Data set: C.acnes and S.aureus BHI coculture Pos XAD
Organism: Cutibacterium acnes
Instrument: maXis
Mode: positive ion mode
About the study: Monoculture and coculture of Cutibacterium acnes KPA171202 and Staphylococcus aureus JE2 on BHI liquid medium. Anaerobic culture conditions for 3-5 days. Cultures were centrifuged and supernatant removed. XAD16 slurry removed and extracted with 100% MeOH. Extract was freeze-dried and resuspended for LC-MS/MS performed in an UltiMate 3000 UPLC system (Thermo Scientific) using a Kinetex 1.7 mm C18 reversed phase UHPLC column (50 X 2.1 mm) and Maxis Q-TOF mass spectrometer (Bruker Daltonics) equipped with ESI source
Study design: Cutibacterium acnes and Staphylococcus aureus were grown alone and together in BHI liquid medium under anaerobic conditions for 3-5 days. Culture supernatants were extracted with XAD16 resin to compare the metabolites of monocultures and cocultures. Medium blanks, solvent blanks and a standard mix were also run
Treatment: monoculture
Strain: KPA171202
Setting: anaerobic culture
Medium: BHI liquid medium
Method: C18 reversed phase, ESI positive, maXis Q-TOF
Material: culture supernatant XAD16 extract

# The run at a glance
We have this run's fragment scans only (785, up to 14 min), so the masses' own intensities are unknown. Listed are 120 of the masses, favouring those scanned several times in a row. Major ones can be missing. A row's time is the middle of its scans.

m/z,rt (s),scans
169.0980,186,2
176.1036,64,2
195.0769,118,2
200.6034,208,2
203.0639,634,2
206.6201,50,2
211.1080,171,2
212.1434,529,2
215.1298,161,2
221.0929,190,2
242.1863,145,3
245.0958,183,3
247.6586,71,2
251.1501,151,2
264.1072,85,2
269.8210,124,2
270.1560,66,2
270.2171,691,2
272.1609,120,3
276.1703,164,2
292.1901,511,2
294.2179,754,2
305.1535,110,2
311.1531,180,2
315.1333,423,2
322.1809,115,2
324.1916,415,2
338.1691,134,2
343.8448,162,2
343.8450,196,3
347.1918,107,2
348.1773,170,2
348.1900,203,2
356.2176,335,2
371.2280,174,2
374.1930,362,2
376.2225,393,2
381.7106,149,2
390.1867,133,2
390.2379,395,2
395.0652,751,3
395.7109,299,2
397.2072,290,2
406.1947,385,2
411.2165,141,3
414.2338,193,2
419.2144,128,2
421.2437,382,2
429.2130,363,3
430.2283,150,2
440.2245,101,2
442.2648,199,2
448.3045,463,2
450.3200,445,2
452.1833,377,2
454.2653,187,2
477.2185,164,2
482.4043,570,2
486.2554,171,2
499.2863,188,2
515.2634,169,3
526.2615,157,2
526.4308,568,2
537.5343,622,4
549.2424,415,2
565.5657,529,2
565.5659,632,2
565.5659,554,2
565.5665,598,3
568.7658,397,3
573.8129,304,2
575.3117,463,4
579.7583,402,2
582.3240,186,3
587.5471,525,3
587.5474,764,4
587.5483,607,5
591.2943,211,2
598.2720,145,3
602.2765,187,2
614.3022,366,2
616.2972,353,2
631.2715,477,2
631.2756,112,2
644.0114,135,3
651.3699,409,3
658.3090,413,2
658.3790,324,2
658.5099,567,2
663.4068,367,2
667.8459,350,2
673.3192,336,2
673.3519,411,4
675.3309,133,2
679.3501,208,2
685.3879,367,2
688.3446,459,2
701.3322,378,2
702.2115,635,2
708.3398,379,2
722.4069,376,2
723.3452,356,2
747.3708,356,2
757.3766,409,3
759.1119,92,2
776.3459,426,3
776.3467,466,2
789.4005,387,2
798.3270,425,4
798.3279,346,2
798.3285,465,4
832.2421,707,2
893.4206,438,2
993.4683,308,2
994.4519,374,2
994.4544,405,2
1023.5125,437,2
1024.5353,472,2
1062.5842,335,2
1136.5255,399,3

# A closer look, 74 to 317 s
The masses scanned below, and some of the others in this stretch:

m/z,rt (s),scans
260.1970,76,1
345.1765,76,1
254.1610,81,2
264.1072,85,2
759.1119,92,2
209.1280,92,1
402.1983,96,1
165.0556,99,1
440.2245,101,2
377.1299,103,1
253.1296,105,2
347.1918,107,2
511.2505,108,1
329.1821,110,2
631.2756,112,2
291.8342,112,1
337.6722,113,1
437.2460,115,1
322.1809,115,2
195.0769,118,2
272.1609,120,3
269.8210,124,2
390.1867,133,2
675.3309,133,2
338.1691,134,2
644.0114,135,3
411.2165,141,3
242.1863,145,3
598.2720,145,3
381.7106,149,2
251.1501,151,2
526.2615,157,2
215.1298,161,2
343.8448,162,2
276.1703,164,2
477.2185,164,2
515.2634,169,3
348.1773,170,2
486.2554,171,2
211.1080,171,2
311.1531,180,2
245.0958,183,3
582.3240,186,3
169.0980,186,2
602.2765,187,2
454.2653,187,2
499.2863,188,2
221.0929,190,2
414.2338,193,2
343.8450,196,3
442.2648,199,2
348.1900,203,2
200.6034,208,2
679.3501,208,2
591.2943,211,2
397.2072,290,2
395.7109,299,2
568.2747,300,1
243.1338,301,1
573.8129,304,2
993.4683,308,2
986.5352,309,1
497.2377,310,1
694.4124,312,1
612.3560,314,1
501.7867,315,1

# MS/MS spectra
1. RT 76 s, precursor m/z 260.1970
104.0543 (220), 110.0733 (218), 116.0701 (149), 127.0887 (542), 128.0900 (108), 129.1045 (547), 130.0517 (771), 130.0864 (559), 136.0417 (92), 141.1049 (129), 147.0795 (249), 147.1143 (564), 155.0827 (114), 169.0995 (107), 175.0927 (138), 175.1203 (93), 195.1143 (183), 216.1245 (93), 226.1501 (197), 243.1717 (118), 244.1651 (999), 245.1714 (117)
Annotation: Mass differences fit NH3 to 243.1717. Ion formula C12H26N3O3+; adduct and structure open. A better scan would help confirm this.

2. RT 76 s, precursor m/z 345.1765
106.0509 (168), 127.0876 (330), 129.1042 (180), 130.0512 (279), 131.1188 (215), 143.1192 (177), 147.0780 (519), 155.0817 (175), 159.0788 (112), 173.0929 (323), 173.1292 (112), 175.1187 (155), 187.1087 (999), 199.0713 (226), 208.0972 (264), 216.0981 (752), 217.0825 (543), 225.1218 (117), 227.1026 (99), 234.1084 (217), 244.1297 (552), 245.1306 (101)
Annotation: Assigned product ions: 244.1297 C10H18N3O4+, 217.0825 C8H13N2O5+, 216.0981 C8H14N3O4+, 187.1087 C8H15N2O3+, 147.0780 C5H11N2O3+, 127.0876 C6H11N2O+. C14H25N4O6+; most likely C14H24N4O6 as [M+H]+. No structure assigned. (p = 0.80)

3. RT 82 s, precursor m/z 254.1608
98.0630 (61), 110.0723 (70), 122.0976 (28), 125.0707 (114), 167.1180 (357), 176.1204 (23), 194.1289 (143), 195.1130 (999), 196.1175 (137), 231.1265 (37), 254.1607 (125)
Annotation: Fragment formulas: 195.1130 C10H15N2O2+, 194.1289 C10H16N3O+, 167.1180 C9H15N2O+, 125.0707 C6H9N2O+, 110.0723 C5H8N3+. [M+H]+ of C11H19N5O2; a weak lead is Verpacamide A, NC(N)=NCCCC1NC(=O)C2CCCN2C1=O or something close to it. (p = 0.57) Class: Carboxylic acids and derivatives.

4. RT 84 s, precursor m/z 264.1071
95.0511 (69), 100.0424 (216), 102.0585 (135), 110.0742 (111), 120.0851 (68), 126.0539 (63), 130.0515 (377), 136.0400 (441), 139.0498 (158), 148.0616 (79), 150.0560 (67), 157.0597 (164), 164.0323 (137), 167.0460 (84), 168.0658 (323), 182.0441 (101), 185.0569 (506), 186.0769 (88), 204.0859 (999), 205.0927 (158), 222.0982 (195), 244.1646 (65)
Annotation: Mass differences fit C2H2O to 222.0982. Ion formula C10H18NO7+; adduct and structure open. A better scan would help confirm this.

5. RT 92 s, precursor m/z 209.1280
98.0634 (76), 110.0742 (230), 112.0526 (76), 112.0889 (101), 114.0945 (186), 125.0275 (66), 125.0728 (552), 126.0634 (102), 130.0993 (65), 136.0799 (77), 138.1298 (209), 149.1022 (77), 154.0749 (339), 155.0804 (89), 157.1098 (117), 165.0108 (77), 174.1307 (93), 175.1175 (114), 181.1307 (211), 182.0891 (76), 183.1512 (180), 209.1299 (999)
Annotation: Tentative composition C11H17N2O2+.

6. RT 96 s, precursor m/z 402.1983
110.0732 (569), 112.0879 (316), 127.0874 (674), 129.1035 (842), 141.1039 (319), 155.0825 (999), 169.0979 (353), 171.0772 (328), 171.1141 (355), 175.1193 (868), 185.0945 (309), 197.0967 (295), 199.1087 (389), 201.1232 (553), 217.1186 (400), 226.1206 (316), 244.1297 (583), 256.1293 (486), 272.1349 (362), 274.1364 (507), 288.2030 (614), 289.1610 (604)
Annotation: Small ions: 171.0772 C7H11N2O3+, 141.1039 C7H13N2O+, 129.1035 C6H13N2O+.

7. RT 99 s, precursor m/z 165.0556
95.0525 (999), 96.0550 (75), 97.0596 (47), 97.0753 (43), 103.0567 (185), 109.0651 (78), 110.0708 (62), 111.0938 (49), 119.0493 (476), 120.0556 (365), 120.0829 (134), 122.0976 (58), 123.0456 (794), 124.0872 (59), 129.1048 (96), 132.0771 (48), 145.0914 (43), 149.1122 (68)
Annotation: Mass differences fit C2H2O to 123.0456. Small ions: 123.0456 C7H7O2+.

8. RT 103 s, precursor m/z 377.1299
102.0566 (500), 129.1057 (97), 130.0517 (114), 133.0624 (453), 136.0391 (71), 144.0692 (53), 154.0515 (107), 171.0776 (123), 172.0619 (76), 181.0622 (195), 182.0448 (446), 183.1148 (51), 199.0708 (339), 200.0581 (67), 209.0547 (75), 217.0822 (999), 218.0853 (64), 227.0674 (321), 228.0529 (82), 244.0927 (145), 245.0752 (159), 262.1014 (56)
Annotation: Peaks explained: 217.0822 C8H13N2O5+, 182.0448 C8H8NO4+, 133.0624 C4H9N2O3+. [M+H]+ of C13H20N4O9; a weak lead is Asp-Glu-Asn, NC(=O)CC(NC(=O)C(CCC(=O)O)NC(=O)C(N)CC(=O)O)C(=O)O or something close to it. (p = 0.65)

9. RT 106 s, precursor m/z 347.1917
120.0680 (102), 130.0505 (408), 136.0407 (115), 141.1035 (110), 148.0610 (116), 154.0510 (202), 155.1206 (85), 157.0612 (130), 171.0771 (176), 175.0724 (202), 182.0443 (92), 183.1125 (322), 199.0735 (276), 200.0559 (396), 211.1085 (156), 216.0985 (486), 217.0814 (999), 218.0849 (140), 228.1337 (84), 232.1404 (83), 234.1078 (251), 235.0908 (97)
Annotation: C14H27N4O6+; most likely C14H26N4O6 as [M+H]+. No structure assigned. (p = 1.00).
Possible structures for C14H26N4O6 [M+H]+ (probability):
Ile-Asn-Thr, CCC(C)C(N)C(=O)NC(CC(N)=O)C(=O)NC(C(=O)O)C(C)O 10%
Leu-Asn-Thr, CC(C)CC(N)C(=O)NC(CC(N)=O)C(=O)NC(C(=O)O)C(C)O 8%
other 82%

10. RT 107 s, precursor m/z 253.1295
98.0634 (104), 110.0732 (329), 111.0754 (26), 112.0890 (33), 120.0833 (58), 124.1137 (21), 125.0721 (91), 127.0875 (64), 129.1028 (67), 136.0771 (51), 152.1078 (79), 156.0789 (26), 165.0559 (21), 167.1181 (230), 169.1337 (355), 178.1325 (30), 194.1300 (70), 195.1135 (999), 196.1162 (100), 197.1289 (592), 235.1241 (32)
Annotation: [M+H]+ of C11H16N4O3; a weak lead is Pro-His, O=C(O)C(Cc1cnc[nH]1)NC(=O)C1CCCN1 or something close to it. (p = 0.51). Class: Carboxylic acids and derivatives.
Possible structures for C11H16N4O3 [M+H]+ (probability):
Pro-His, O=C(O)C(Cc1cnc[nH]1)NC(=O)C1CCCN1 39%
Histidylproline, NC(Cc1c[nH]cn1)C(=O)N1CCCC1C(=O)O 6%
other 55%

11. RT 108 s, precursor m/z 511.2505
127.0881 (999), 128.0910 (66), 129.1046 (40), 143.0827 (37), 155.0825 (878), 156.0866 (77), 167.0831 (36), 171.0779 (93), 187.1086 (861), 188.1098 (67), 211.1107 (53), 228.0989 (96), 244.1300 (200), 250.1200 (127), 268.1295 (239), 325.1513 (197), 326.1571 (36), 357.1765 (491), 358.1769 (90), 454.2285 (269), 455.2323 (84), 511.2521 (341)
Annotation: [M+H]+ of C22H34N6O8; a weak lead is CC(NC(=O)C1CCCN1C(=O)CNC(=O)C1CC(O)CN1C(=O)C1CCCN1C(=O)CN)C(=O)O or something close to it. (p = 0.57) Class: Polypeptides.

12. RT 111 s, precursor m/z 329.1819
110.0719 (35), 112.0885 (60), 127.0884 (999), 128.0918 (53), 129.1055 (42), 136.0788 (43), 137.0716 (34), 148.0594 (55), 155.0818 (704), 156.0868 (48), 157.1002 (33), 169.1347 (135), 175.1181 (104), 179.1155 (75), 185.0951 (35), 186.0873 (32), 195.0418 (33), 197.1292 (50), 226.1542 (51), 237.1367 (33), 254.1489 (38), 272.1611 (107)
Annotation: Assigned product ions: 272.1611 C12H22N3O4+, 179.1155 C5H15N4O3+, 169.1347 C9H17N2O+, 155.0818 C7H11N2O2+. C14H25N4O5+; most likely C14H24N4O5 as [M+H]+. No structure assigned.

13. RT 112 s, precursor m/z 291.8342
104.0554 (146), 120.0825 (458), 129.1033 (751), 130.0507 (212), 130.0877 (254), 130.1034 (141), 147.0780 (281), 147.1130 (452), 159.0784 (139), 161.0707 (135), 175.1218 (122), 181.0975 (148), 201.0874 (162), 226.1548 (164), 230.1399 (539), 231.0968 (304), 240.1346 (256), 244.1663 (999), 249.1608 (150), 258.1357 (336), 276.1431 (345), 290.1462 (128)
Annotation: No annotation.

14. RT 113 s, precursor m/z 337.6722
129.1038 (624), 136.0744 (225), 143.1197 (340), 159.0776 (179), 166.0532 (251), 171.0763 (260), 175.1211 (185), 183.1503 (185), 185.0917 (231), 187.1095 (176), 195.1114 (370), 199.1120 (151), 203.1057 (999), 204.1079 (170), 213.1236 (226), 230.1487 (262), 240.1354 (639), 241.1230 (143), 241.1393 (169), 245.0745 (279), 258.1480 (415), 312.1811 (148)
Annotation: Small ions: 129.1038 C6H13N2O+.

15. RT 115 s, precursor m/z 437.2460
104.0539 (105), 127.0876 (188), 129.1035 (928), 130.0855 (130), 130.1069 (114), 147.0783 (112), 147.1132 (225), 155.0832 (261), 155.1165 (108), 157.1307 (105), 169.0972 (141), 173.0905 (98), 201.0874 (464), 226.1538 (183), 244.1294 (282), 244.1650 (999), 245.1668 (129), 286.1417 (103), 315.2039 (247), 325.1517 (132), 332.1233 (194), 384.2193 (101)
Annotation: Small ions: 147.1132 C6H15N2O2+, 129.1035 C6H13N2O+, 127.0876 C6H11N2O+.

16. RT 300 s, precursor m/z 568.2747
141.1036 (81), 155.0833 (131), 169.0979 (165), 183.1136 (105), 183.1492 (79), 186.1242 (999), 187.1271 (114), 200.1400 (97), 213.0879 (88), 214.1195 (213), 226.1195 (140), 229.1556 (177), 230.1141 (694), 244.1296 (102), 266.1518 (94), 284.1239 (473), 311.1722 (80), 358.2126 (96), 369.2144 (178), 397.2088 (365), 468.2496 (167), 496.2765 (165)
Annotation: Small ions: 141.1036 C7H13N2O+.

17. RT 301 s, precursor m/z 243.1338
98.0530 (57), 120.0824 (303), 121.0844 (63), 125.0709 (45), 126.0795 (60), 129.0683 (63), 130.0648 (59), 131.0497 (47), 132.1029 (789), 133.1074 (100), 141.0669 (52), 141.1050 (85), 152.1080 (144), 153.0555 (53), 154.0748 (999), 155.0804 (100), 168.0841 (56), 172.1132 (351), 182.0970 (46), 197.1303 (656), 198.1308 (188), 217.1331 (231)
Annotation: Mass differences fit CH2O2 to 197.1303. C11H19N2O4+; most likely C11H18N2O4 as [M+H]+. No structure assigned. (p = 0.84).
Possible structures for C11H18N2O4 [M+H]+ (probability):
Pyroglutamylleucine, CC(C)CC(NC(=O)C1CCC(=O)N1)C(=O)O 9%
PyroglutamylIsoleucine, CCC(C)C(NC(=O)C1CCC(=O)N1)C(=O)O 4%
other 87%

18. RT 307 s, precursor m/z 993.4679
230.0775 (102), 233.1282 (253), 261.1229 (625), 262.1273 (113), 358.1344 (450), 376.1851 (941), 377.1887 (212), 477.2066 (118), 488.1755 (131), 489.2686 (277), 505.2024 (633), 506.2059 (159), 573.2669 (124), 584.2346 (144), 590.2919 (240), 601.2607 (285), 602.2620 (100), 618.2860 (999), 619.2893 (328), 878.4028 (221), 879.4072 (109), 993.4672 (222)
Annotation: C47H65N10O14+; most likely C47H64N10O14 as [M+H]+. No structure assigned. (p = 0.82)

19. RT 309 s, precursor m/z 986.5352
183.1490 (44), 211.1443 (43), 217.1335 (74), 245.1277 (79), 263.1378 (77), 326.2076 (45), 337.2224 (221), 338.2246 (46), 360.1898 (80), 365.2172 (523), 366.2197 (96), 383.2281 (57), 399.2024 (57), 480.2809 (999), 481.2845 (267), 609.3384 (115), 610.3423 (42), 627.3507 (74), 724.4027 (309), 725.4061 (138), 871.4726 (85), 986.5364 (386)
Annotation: Assigned product ions: 871.4726 C46H63N8O9+, 245.1277 C10H13N8+. [M+H]+ of C51H71N9O11; a weak lead is CCC(C)C(NC(=O)C1CCCN1C(=O)CNC(=O)C1CCCN1C(=O)C(Cc1ccccc1)NC(=O)C1CCCN1C(=O)C(Cc1ccc(O)cc1)NC(=O)C(N)C(C)C)C(=O)N1CCCC1C(=O)O or something close to it. (p = 0.53) Class: Carboxylic acids and derivatives.

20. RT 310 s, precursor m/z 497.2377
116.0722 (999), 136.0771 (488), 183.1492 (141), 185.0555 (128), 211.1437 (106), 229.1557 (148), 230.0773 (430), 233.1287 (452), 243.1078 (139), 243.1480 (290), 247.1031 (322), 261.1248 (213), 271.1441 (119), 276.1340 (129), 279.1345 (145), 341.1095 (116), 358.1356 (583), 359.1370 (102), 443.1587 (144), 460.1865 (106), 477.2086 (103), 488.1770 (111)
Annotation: Small ions: 136.0771 C8H10NO+.

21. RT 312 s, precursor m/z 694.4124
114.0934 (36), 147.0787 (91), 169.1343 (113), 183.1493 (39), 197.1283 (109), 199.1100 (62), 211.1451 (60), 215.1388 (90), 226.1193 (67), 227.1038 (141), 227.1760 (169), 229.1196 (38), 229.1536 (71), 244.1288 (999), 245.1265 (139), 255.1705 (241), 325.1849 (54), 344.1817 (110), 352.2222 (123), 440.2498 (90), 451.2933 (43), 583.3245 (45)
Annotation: C33H56N7O9+; most likely C33H55N7O9 as [M+H]+. No structure assigned. (p = 0.73)

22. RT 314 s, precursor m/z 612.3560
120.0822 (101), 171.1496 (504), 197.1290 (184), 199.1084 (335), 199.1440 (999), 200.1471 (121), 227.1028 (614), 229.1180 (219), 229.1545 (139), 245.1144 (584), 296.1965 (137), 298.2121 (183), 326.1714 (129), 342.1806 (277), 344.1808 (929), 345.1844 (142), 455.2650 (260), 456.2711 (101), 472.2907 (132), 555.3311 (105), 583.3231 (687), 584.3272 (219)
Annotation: Small ions: 120.0822 C8H10N+.

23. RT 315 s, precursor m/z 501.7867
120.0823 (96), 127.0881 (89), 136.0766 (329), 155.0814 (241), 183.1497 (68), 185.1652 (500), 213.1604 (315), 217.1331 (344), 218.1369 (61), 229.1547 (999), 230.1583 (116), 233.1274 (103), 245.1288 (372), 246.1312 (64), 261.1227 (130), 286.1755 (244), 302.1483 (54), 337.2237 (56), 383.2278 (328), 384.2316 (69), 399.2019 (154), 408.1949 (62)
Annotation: Small ions: 136.0766 C8H10NO+, 127.0881 C6H11N2O+, 120.0823 C8H10N+.

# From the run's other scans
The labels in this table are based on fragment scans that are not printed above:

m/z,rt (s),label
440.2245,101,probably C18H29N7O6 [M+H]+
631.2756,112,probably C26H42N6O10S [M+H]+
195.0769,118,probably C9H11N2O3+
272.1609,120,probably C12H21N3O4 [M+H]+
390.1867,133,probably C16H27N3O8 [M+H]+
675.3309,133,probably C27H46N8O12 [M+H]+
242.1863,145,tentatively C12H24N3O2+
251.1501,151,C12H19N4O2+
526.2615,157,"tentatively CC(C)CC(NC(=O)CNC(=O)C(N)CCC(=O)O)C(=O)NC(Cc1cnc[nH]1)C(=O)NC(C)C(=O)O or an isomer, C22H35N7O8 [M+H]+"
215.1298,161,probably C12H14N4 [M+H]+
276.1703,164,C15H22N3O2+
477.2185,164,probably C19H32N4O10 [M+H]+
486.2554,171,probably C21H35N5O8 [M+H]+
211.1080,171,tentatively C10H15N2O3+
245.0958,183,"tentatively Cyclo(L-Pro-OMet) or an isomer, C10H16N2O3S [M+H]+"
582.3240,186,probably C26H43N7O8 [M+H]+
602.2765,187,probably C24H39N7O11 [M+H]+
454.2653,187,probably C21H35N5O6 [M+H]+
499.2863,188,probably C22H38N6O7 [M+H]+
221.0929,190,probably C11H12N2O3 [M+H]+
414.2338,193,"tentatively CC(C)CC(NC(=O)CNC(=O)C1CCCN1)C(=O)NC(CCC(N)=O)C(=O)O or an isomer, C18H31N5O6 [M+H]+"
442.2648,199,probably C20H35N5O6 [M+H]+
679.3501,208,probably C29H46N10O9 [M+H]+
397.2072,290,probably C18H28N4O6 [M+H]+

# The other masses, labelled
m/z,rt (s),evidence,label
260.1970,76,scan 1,probably C12H26N3O3+
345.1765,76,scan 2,probably C14H24N4O6 [M+H]+
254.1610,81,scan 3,"tentatively Verpacamide A or an isomer, C11H19N5O2 [M+H]+"
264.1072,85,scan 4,probably C10H18NO7+
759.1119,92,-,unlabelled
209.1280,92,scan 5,tentatively C11H17N2O2+
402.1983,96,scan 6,unlabelled
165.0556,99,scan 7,unlabelled
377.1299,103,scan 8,"tentatively Asp-Glu-Asn or an isomer, C13H20N4O9 [M+H]+"
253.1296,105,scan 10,"tentatively Pro-His or an isomer, C11H16N4O3 [M+H]+"
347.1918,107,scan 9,probably C14H26N4O6 [M+H]+
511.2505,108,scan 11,"tentatively CC(NC(=O)C1CCCN1C(=O)CNC(=O)C1CC(O)CN1C(=O)C1CCCN1C(=O)CN)C(=O)O or an isomer, C22H34N6O8 [M+H]+"
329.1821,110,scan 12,probably C14H24N4O5 [M+H]+
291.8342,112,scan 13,unlabelled
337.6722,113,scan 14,unlabelled
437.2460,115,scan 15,unlabelled
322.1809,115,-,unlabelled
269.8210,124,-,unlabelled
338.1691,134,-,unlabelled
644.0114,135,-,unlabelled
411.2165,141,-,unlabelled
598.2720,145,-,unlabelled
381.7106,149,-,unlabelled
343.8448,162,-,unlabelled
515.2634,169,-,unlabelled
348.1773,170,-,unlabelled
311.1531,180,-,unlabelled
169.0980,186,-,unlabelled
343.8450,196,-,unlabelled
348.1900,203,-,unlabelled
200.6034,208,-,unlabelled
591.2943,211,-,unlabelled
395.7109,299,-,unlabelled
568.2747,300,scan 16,unlabelled
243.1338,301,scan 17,probably C11H18N2O4 [M+H]+
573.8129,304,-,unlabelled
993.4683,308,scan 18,probably C47H64N10O14 [M+H]+
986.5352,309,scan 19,"tentatively CCC(C)C(NC(=O)C1CCCN1C(=O)CNC(=O)C1CCCN1C(=O)C(Cc1ccccc1)NC(=O)C1CCCN1C(=O)C(Cc1ccc(O)cc1)NC(=O)C(N)C(C)C)C(=O)N1CCCC1C(=O)O or an isomer, C51H71N9O11 [M+H]+"
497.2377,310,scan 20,unlabelled
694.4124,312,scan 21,probably C33H55N7O9 [M+H]+
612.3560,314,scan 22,unlabelled
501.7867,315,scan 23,unlabelled